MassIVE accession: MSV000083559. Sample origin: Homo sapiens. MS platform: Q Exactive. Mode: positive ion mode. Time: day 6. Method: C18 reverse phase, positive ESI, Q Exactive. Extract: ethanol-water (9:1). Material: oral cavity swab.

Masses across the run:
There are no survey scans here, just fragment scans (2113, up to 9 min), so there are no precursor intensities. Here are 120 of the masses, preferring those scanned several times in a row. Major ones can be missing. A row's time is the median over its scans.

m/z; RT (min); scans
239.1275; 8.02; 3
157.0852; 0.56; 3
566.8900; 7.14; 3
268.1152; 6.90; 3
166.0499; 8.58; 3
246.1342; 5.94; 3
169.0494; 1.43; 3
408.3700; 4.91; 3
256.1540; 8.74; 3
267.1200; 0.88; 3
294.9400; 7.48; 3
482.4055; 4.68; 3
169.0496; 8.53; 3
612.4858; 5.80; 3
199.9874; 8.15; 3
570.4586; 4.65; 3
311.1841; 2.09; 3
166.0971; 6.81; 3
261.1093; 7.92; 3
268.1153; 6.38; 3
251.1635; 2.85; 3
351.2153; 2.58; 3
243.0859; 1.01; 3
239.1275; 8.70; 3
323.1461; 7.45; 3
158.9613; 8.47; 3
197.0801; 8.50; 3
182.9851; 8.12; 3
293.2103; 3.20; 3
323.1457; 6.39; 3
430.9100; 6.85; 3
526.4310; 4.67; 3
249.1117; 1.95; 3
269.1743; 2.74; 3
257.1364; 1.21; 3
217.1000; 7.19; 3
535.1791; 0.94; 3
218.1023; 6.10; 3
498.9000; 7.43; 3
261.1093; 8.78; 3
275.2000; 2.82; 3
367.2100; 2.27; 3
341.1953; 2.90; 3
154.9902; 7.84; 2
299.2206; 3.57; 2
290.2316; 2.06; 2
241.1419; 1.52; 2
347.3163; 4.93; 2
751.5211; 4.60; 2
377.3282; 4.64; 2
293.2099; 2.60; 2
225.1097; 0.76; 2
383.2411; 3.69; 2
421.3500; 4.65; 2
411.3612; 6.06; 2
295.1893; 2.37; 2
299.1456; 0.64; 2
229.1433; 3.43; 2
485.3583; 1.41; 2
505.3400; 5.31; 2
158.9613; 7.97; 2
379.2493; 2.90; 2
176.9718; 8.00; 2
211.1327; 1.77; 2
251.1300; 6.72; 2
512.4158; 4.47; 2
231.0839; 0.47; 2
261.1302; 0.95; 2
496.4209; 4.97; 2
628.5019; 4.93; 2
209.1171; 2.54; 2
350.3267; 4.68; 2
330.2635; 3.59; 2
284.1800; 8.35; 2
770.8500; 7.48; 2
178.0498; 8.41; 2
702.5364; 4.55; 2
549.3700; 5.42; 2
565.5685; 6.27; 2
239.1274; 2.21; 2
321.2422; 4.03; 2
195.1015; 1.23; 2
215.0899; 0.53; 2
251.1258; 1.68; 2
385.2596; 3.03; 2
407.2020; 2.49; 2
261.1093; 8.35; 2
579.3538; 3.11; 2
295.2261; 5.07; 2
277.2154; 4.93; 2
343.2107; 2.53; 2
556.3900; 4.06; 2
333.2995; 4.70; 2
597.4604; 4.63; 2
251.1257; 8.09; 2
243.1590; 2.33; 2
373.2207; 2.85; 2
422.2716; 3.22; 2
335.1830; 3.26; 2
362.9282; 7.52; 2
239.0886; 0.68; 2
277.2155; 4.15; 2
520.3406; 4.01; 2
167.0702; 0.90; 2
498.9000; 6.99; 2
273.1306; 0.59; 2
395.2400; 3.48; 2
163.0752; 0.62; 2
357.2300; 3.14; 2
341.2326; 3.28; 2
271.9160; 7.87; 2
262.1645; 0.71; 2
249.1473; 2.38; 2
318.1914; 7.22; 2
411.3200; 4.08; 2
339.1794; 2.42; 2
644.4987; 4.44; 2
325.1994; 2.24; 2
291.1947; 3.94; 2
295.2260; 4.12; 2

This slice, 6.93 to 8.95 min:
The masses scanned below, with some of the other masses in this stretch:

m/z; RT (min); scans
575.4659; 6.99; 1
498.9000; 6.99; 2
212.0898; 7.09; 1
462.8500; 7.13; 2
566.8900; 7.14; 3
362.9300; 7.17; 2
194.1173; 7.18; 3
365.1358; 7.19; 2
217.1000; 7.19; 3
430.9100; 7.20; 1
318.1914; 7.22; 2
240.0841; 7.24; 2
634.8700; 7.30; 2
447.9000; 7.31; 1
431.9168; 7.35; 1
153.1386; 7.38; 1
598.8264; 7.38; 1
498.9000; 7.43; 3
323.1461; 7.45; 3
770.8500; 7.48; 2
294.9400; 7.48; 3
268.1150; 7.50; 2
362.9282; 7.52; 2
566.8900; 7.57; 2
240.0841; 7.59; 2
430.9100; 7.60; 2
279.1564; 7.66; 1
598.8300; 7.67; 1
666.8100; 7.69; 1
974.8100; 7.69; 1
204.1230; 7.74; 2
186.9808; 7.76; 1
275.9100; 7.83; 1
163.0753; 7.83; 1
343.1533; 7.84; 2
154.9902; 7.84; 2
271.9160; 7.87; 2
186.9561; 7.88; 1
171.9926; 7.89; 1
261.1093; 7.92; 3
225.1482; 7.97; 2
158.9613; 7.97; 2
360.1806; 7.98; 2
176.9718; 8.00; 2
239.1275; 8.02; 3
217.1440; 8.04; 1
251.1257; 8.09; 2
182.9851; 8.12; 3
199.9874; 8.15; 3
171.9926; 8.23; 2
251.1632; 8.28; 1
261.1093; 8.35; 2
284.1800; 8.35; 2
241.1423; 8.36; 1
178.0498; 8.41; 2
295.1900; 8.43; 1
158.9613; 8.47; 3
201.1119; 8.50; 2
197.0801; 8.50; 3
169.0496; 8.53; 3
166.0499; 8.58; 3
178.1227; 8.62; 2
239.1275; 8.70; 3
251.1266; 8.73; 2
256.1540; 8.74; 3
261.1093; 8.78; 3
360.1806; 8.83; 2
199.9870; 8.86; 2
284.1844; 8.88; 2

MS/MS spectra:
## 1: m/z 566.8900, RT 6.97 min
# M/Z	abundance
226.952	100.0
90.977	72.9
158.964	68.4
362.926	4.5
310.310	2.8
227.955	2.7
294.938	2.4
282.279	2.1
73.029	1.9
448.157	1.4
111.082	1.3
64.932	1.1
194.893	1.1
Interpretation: Likely salt cluster ion.

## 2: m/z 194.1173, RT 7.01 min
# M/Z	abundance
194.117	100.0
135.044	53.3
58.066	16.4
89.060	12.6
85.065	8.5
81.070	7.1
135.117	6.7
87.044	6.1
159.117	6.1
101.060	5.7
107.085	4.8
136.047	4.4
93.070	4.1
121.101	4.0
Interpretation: Ion formula C11H16NO2+; adduct and structure open.
Annotated peaks:
  m/z 58.066 C3H8N+
  m/z 81.070 C6H9+
  m/z 85.065 C5H9O+
  m/z 87.044 C4H7O2+
  m/z 93.070 C7H9+
  m/z 101.060 C5H9O2+ (loss of C6H7N)
  m/z 107.085 C8H11+ (loss of C3H5NO2)
  m/z 135.044 C8H7O2+ (loss of C3H9N)
  m/z 135.117 C10H15+ (loss of CHNO2)
  m/z 194.117 precursor
Chance of each structure for C11H16NO2 [M]+:
  (4-carboxyphenyl)methyl-trimethylazanium, C[N+](C)(C)Cc1ccc(C(=O)O)cc1 0.15
  not listed 0.85

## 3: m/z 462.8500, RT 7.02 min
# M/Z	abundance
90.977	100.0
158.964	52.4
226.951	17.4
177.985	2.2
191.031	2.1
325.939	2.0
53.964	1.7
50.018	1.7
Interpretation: Likely salt cluster ion: C4H8O10Cl2Na6K+.

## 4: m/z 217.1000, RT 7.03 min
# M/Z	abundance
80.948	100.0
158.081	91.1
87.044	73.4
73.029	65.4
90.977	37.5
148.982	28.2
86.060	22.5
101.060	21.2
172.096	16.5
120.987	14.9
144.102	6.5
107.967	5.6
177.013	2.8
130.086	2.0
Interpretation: Low-mass fragments fit 87.044 C4H7O2+, 86.060 C4H8NO+, 73.029 C3H5O2+.

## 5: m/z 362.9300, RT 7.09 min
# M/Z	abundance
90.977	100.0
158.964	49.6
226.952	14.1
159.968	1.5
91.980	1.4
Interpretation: Likely salt cluster ion.

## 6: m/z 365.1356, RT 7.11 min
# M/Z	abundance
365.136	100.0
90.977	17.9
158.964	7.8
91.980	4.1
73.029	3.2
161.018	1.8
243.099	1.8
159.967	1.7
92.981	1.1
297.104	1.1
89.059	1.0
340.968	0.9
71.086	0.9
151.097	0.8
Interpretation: Ion formula C20H22NaO5+; adduct and structure open. Another ion of the same compound would help confirm this.

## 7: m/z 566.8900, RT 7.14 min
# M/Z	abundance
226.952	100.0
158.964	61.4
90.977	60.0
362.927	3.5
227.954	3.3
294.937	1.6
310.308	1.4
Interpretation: Likely salt cluster ion.

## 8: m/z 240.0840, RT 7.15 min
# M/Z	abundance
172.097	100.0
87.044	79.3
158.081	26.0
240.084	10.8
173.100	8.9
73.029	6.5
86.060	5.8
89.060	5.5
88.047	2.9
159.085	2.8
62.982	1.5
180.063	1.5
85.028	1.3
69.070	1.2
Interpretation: Ion C9H15NNaO5+, likely [M+Na]+ of C9H15NO5; structure open. Another ion of the same compound would help confirm this.
Annotated peaks:
  m/z 73.029 C3H5O2+
  m/z 86.060 C4H8NO+
  m/z 87.044 C4H7O2+
  m/z 89.060 C4H9O2+
  m/z 158.081 C7H12NO3+ (loss of C2H3NaO2)
  m/z 172.097 C8H14NO3+ (loss of CHNaO2)
  m/z 240.084 precursor

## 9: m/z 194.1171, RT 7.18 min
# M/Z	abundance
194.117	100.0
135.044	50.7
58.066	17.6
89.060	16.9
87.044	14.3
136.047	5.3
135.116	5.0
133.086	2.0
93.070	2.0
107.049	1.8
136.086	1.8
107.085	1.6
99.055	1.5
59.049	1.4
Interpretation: Ion formula C11H16NO2+; adduct and structure open.
Annotated peaks:
  m/z 58.066 C3H8N+
  m/z 87.044 C4H7O2+
  m/z 135.044 C8H7O2+ (loss of C3H9N)
  m/z 135.116 C10H15+ (loss of CHNO2)
  m/z 194.117 precursor
Chance of each structure for C11H16NO2 [M]+:
  (4-carboxyphenyl)methyl-trimethylazanium, C[N+](C)(C)Cc1ccc(C(=O)O)cc1 0.15
  not listed 0.85

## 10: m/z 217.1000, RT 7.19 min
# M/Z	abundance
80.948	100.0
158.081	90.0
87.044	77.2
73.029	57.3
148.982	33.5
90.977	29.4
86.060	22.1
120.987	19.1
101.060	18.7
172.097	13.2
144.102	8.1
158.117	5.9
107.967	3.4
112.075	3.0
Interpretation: Low-mass fragments fit 87.044 C4H7O2+, 86.060 C4H8NO+, 73.029 C3H5O2+.

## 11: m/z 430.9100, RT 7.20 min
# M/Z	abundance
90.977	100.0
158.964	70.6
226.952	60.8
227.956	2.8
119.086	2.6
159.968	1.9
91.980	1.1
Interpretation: Likely salt cluster ion.

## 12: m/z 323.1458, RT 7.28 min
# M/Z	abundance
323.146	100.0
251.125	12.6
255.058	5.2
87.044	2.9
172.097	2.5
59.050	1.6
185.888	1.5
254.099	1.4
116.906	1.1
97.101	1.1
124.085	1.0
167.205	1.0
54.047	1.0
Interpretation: Ion C15H24NaO6+, likely [M+Na]+ of C15H24O6; structure open. Another ion of the same compound would help confirm this.
Annotated peaks:
  m/z 59.050 C3H7O+
  m/z 87.044 C4H7O2+
  m/z 97.101 C7H13+
  m/z 251.125 C12H20NaO4+ (loss of C3H4O2)
  m/z 323.146 precursor

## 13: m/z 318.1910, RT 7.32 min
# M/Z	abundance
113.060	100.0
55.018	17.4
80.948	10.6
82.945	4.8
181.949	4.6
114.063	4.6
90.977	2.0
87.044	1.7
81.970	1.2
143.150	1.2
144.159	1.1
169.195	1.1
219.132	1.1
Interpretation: Ion C15H28NO6+, likely [M+NH4]+ of C15H24O6; structure open.
Annotated peaks:
  m/z 55.018 C3H3O+
  m/z 113.060 C6H9O2+
Chance of each structure for C15H24O6 [M+NH4]+:
  2-[2-(2-prop-2-enoyloxypropoxy)propoxy]propyl prop-2-enoate, C=CC(=O)OCC(C)OCC(C)OCC(C)OC(=O)C=C 0.40
  C=CC(=O)OCC(C)OCC(C)OC(C)COC(=O)C=C 0.13
  C=CC(=O)OC(C)COCC(C)OCC(C)OC(=O)C=C 0.08
  C=CC(=O)OCC(C)OC(C)COCC(C)OC(=O)C=C 0.03
  3-[3-(3-prop-2-enoyloxypropoxy)propoxy]propyl prop-2-enoate, C=CC(=O)OCCCOCCCOCCCOC(=O)C=C 0.03
  not listed 0.33

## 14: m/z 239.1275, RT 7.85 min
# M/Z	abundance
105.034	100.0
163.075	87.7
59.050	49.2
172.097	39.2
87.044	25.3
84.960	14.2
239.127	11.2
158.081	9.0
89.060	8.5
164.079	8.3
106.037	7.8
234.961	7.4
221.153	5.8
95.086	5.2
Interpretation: Ion C13H19O4+, likely [M+H]+ of C13H18O4; structure open.
Annotated peaks:
  m/z 59.050 C3H7O+
  m/z 87.044 C4H7O2+
  m/z 89.060 C4H9O2+
  m/z 95.086 C7H11+
  m/z 105.034 C7H5O+
  m/z 163.075 C10H11O2+ (loss of C3H8O2)
  m/z 239.127 precursor

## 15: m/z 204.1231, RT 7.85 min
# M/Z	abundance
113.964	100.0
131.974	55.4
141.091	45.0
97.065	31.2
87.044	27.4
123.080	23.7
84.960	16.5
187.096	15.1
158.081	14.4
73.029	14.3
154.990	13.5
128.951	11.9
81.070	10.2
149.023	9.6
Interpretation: Tentative composition C9H18NO4+. A better scan would help confirm this. Some main peaks are unassigned, so the spectrum may be mixed.

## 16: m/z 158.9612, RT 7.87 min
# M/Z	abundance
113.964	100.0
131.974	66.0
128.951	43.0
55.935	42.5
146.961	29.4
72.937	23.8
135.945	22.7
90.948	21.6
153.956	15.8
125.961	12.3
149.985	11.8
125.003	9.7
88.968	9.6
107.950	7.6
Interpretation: Likely inorganic or metal-containing ion.

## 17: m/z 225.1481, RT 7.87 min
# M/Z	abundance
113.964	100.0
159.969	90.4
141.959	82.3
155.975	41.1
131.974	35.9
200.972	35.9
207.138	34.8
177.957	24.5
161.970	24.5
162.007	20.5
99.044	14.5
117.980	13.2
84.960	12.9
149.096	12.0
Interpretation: Ion formula C13H21O3+; adduct and structure open. A better scan would help confirm this. Some main peaks are unassigned, so the spectrum may be mixed.

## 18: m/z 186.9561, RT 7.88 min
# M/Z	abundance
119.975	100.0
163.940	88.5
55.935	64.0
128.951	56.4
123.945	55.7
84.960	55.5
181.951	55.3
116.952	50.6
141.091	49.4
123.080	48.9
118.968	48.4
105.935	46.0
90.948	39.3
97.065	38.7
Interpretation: Likely inorganic or metal-containing ion.

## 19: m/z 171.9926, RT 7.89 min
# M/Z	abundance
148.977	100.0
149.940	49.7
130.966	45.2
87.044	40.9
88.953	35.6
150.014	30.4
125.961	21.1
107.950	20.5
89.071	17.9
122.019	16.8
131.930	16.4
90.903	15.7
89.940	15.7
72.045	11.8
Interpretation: Likely inorganic or metal-containing ion.

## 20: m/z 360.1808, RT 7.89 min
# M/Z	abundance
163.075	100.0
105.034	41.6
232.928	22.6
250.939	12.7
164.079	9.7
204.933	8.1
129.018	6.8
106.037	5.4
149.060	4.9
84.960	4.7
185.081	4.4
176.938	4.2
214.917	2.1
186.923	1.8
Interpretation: Ion formula C20H26NO5+; adduct and structure open. A better scan would help confirm this.
Annotated peaks:
  m/z 105.034 C7H5O+
  m/z 129.018 C5H5O4+
  m/z 149.060 C9H9O2+
  m/z 163.075 C10H11O2+
  m/z 185.081 C9H13O4+

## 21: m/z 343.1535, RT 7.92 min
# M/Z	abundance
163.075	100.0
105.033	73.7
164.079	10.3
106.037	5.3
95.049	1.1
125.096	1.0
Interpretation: [M+H]+ of C20H22O5; best candidate, uncertain: Di(propylene glycol) dibenzoate, CC(COCC(C)OC(=O)c1ccccc1)OC(=O)c1ccccc1. Likely class: Benzene and substituted derivatives.
Annotated peaks:
  m/z 105.033 C7H5O+
  m/z 163.075 C10H11O2+
Chance of each structure for C20H22O5 [M+H]+:
  Di(propylene glycol) dibenzoate, CC(COCC(C)OC(=O)c1ccccc1)OC(=O)c1ccccc1 0.61
  2-(2-benzoyloxypropoxy)propyl benzoate, CC(COC(=O)c1ccccc1)OCC(C)OC(=O)c1ccccc1 0.11
  3-(3-benzoyloxypropoxy)propyl benzoate, O=C(OCCCOCCCOC(=O)c1ccccc1)c1ccccc1 0.10
  2-(1-benzoyloxypropan-2-yloxy)propyl benzoate, CC(COC(=O)c1ccccc1)OC(C)COC(=O)c1ccccc1 0.09
  not listed 0.09

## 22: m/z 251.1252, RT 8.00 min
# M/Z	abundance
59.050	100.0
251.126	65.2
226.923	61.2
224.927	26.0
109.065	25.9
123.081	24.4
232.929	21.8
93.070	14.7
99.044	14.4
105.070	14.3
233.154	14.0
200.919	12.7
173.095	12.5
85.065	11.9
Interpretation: Ion formula C12H20NaO4+; adduct and structure open. Another ion of the same compound would help confirm this.
Annotated peaks:
  m/z 59.050 C3H7O+
  m/z 85.065 C5H9O+
  m/z 93.070 C7H9+
  m/z 99.044 C5H7O2+
  m/z 105.070 C8H9+
  m/z 109.065 C7H9O+
  m/z 173.095 C12H13O+
  m/z 251.126 precursor

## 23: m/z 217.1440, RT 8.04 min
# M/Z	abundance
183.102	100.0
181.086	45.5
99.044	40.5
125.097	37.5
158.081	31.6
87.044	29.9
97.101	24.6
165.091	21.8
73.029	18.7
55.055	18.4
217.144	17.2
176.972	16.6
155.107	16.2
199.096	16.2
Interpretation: Ion C11H21O4+, likely [M+H]+ of C11H20O4; structure open.
Annotated peaks:
  m/z 55.055 C4H7+
  m/z 73.029 C3H5O2+
  m/z 87.044 C4H7O2+
  m/z 97.101 C7H13+
  m/z 99.044 C5H7O2+
  m/z 155.107 C9H15O2+ (loss of C2H6O2)
  m/z 165.091 C10H13O2+
  m/z 183.102 C10H15O3+
  m/z 217.144 precursor

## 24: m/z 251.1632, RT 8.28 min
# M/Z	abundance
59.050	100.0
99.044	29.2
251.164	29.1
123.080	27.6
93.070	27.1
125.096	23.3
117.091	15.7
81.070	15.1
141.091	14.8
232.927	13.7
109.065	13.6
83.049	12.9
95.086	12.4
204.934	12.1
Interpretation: Ion C15H23O3+, likely [M+H]+ of C15H22O3; structure open.
Annotated peaks:
  m/z 59.050 C3H7O+
  m/z 81.070 C6H9+
  m/z 83.049 C5H7O+
  m/z 93.070 C7H9+
  m/z 95.086 C7H11+
  m/z 99.044 C5H7O2+
  m/z 109.065 C7H9O+
  m/z 117.091 C6H13O2+
  m/z 141.091 C8H13O2+
  m/z 251.164 precursor

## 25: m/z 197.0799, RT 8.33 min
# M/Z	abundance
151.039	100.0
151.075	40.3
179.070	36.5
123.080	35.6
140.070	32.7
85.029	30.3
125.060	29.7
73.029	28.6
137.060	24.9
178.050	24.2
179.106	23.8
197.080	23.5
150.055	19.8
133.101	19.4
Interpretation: Ion C10H13O4+, likely [M+H]+ of C10H12O4; structure open.
Annotated peaks:
  m/z 73.029 C3H5O2+
  m/z 85.029 C4H5O2+
  m/z 125.060 C7H9O2+ (loss of C3H4O2)
  m/z 137.060 C8H9O2+ (loss of C2H4O2)
  m/z 151.039 C8H7O3+ (loss of C2H6O)
  m/z 151.075 C9H11O2+ (loss of CH2O2)
  m/z 179.070 C10H11O3+ (loss of H2O)
  m/z 197.080 precursor

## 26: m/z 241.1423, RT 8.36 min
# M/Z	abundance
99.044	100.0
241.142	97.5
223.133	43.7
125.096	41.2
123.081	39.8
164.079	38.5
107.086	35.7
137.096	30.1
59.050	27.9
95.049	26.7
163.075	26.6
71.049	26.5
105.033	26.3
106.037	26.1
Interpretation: Ion C13H21O4+, likely [M+H]+ of C13H20O4; structure open.
Annotated peaks:
  m/z 59.050 C3H7O+
  m/z 71.049 C4H7O+
  m/z 95.049 C6H7O+
  m/z 99.044 C5H7O2+
  m/z 105.033 C7H5O+
  m/z 107.086 C8H11+
  m/z 137.096 C9H13O+
  m/z 163.075 C10H11O2+
  m/z 223.133 C13H19O3+ (loss of H2O)
  m/z 241.142 precursor

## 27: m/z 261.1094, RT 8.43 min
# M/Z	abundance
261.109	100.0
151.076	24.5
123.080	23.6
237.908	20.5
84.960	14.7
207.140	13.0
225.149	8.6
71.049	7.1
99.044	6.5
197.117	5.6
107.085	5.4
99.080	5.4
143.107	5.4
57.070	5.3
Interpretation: Ion C13H18NaO4+, likely [M+Na]+ of C13H18O4; structure open. Likely class: Benzene and substituted derivatives. Another ion of the same compound would help confirm this.
Annotated peaks:
  m/z 57.070 C4H9+
  m/z 71.049 C4H7O+
  m/z 99.044 C5H7O2+
  m/z 99.080 C6H11O+
  m/z 107.085 C8H11+
  m/z 143.107 C8H15O2+
  m/z 151.076 C9H11O2+
  m/z 197.117 C11H17O3+ (loss of C2HNaO)
  m/z 261.109 precursor

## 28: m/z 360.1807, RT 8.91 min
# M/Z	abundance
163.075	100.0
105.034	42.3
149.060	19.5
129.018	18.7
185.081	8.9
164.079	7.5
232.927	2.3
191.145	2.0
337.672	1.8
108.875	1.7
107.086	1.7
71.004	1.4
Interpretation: Ion C20H26NO5+, likely [M+NH4]+ of C20H22O5; structure open. Likely class: Benzene and substituted derivatives.
Annotated peaks:
  m/z 105.034 C7H5O+
  m/z 129.018 C5H5O4+
  m/z 149.060 C9H9O2+
  m/z 163.075 C10H11O2+
  m/z 185.081 C9H13O4+

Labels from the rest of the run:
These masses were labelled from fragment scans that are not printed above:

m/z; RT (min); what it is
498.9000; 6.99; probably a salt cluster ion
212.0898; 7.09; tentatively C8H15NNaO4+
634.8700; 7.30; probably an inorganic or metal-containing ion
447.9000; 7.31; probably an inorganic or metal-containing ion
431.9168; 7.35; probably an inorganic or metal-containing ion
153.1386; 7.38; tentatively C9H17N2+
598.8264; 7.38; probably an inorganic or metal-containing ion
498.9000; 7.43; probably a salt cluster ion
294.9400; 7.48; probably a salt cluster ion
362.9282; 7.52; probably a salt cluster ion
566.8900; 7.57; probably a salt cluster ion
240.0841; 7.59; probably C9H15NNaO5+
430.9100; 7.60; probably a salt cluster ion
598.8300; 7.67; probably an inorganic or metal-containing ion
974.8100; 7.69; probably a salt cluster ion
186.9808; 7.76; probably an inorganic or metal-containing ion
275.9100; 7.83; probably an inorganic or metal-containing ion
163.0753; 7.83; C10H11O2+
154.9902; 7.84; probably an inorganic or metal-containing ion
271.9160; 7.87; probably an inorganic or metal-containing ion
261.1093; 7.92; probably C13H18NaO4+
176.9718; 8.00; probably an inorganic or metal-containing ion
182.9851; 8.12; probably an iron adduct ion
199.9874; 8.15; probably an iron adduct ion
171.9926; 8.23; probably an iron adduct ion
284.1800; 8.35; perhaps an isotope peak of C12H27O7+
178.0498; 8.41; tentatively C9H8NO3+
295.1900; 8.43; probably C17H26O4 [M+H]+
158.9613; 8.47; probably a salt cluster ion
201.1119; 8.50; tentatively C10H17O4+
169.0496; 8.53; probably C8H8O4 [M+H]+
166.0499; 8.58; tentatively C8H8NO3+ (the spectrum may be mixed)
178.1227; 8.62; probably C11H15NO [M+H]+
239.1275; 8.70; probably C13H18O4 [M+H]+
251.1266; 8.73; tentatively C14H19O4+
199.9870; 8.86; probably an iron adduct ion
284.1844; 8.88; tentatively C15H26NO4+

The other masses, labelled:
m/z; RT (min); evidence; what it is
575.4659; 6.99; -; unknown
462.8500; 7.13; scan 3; probably a salt cluster ion
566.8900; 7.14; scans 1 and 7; probably a salt cluster ion
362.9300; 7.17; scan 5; probably a salt cluster ion
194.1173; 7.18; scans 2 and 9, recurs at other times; C11H16NO2+ (perhaps background, or a peak's tail)
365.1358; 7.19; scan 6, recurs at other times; probably C20H22NaO5+ (perhaps background, or a peak's tail)
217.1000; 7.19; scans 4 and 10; unknown
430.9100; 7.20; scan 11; probably a salt cluster ion
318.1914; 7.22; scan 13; probably C15H24O6 [M+NH4]+
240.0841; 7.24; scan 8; probably C9H15NO5 [M+Na]+
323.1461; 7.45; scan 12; probably C15H24O6 [M+Na]+
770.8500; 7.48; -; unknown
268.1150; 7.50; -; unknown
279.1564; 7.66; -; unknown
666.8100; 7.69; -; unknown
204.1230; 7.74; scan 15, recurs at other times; tentatively C9H18NO4+ (the spectrum may be mixed) (perhaps background, or a peak's tail)
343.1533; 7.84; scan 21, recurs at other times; tentatively Di(propylene glycol) dibenzoate, C20H22O5 [M+H]+, usually a lab contaminant (perhaps background, or a peak's tail)
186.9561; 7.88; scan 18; probably an inorganic or metal-containing ion
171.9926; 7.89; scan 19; probably an inorganic or metal-containing ion
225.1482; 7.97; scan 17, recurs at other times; probably C13H21O3+ (the spectrum may be mixed) (perhaps background, or a peak's tail)
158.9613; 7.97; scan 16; probably an inorganic or metal-containing ion
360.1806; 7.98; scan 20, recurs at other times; probably C20H26NO5+ (perhaps background, or a peak's tail)
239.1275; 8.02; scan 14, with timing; probably C13H18O4 [M+H]+, though it may just be [M+Na]+ of the molecule that gives 217.1440 (C11H20O4)
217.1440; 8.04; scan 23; probably C11H20O4 [M+H]+
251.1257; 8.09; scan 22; probably C12H20NaO4+
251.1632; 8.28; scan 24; probably C15H22O3 [M+H]+
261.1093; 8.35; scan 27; probably C13H18O4 [M+Na]+
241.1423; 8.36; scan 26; probably C13H20O4 [M+H]+
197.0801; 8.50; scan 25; probably C10H12O4 [M+H]+
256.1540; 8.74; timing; probably [M+NH4]+ of the molecule that gives 239.1275 (C13H18O4)
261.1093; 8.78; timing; probably [M+Na]+ of the molecule that gives 239.1275 (C13H18O4)
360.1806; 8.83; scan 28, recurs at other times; probably C20H22O5 [M+NH4]+ (perhaps background, or a peak's tail)

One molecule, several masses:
- At 8.70 min, 3 masses probably come from one molecule, C13H18O4: 239.1275 [M+H]+, 261.1093 [M+Na]+ and 256.1540 [M+NH4]+.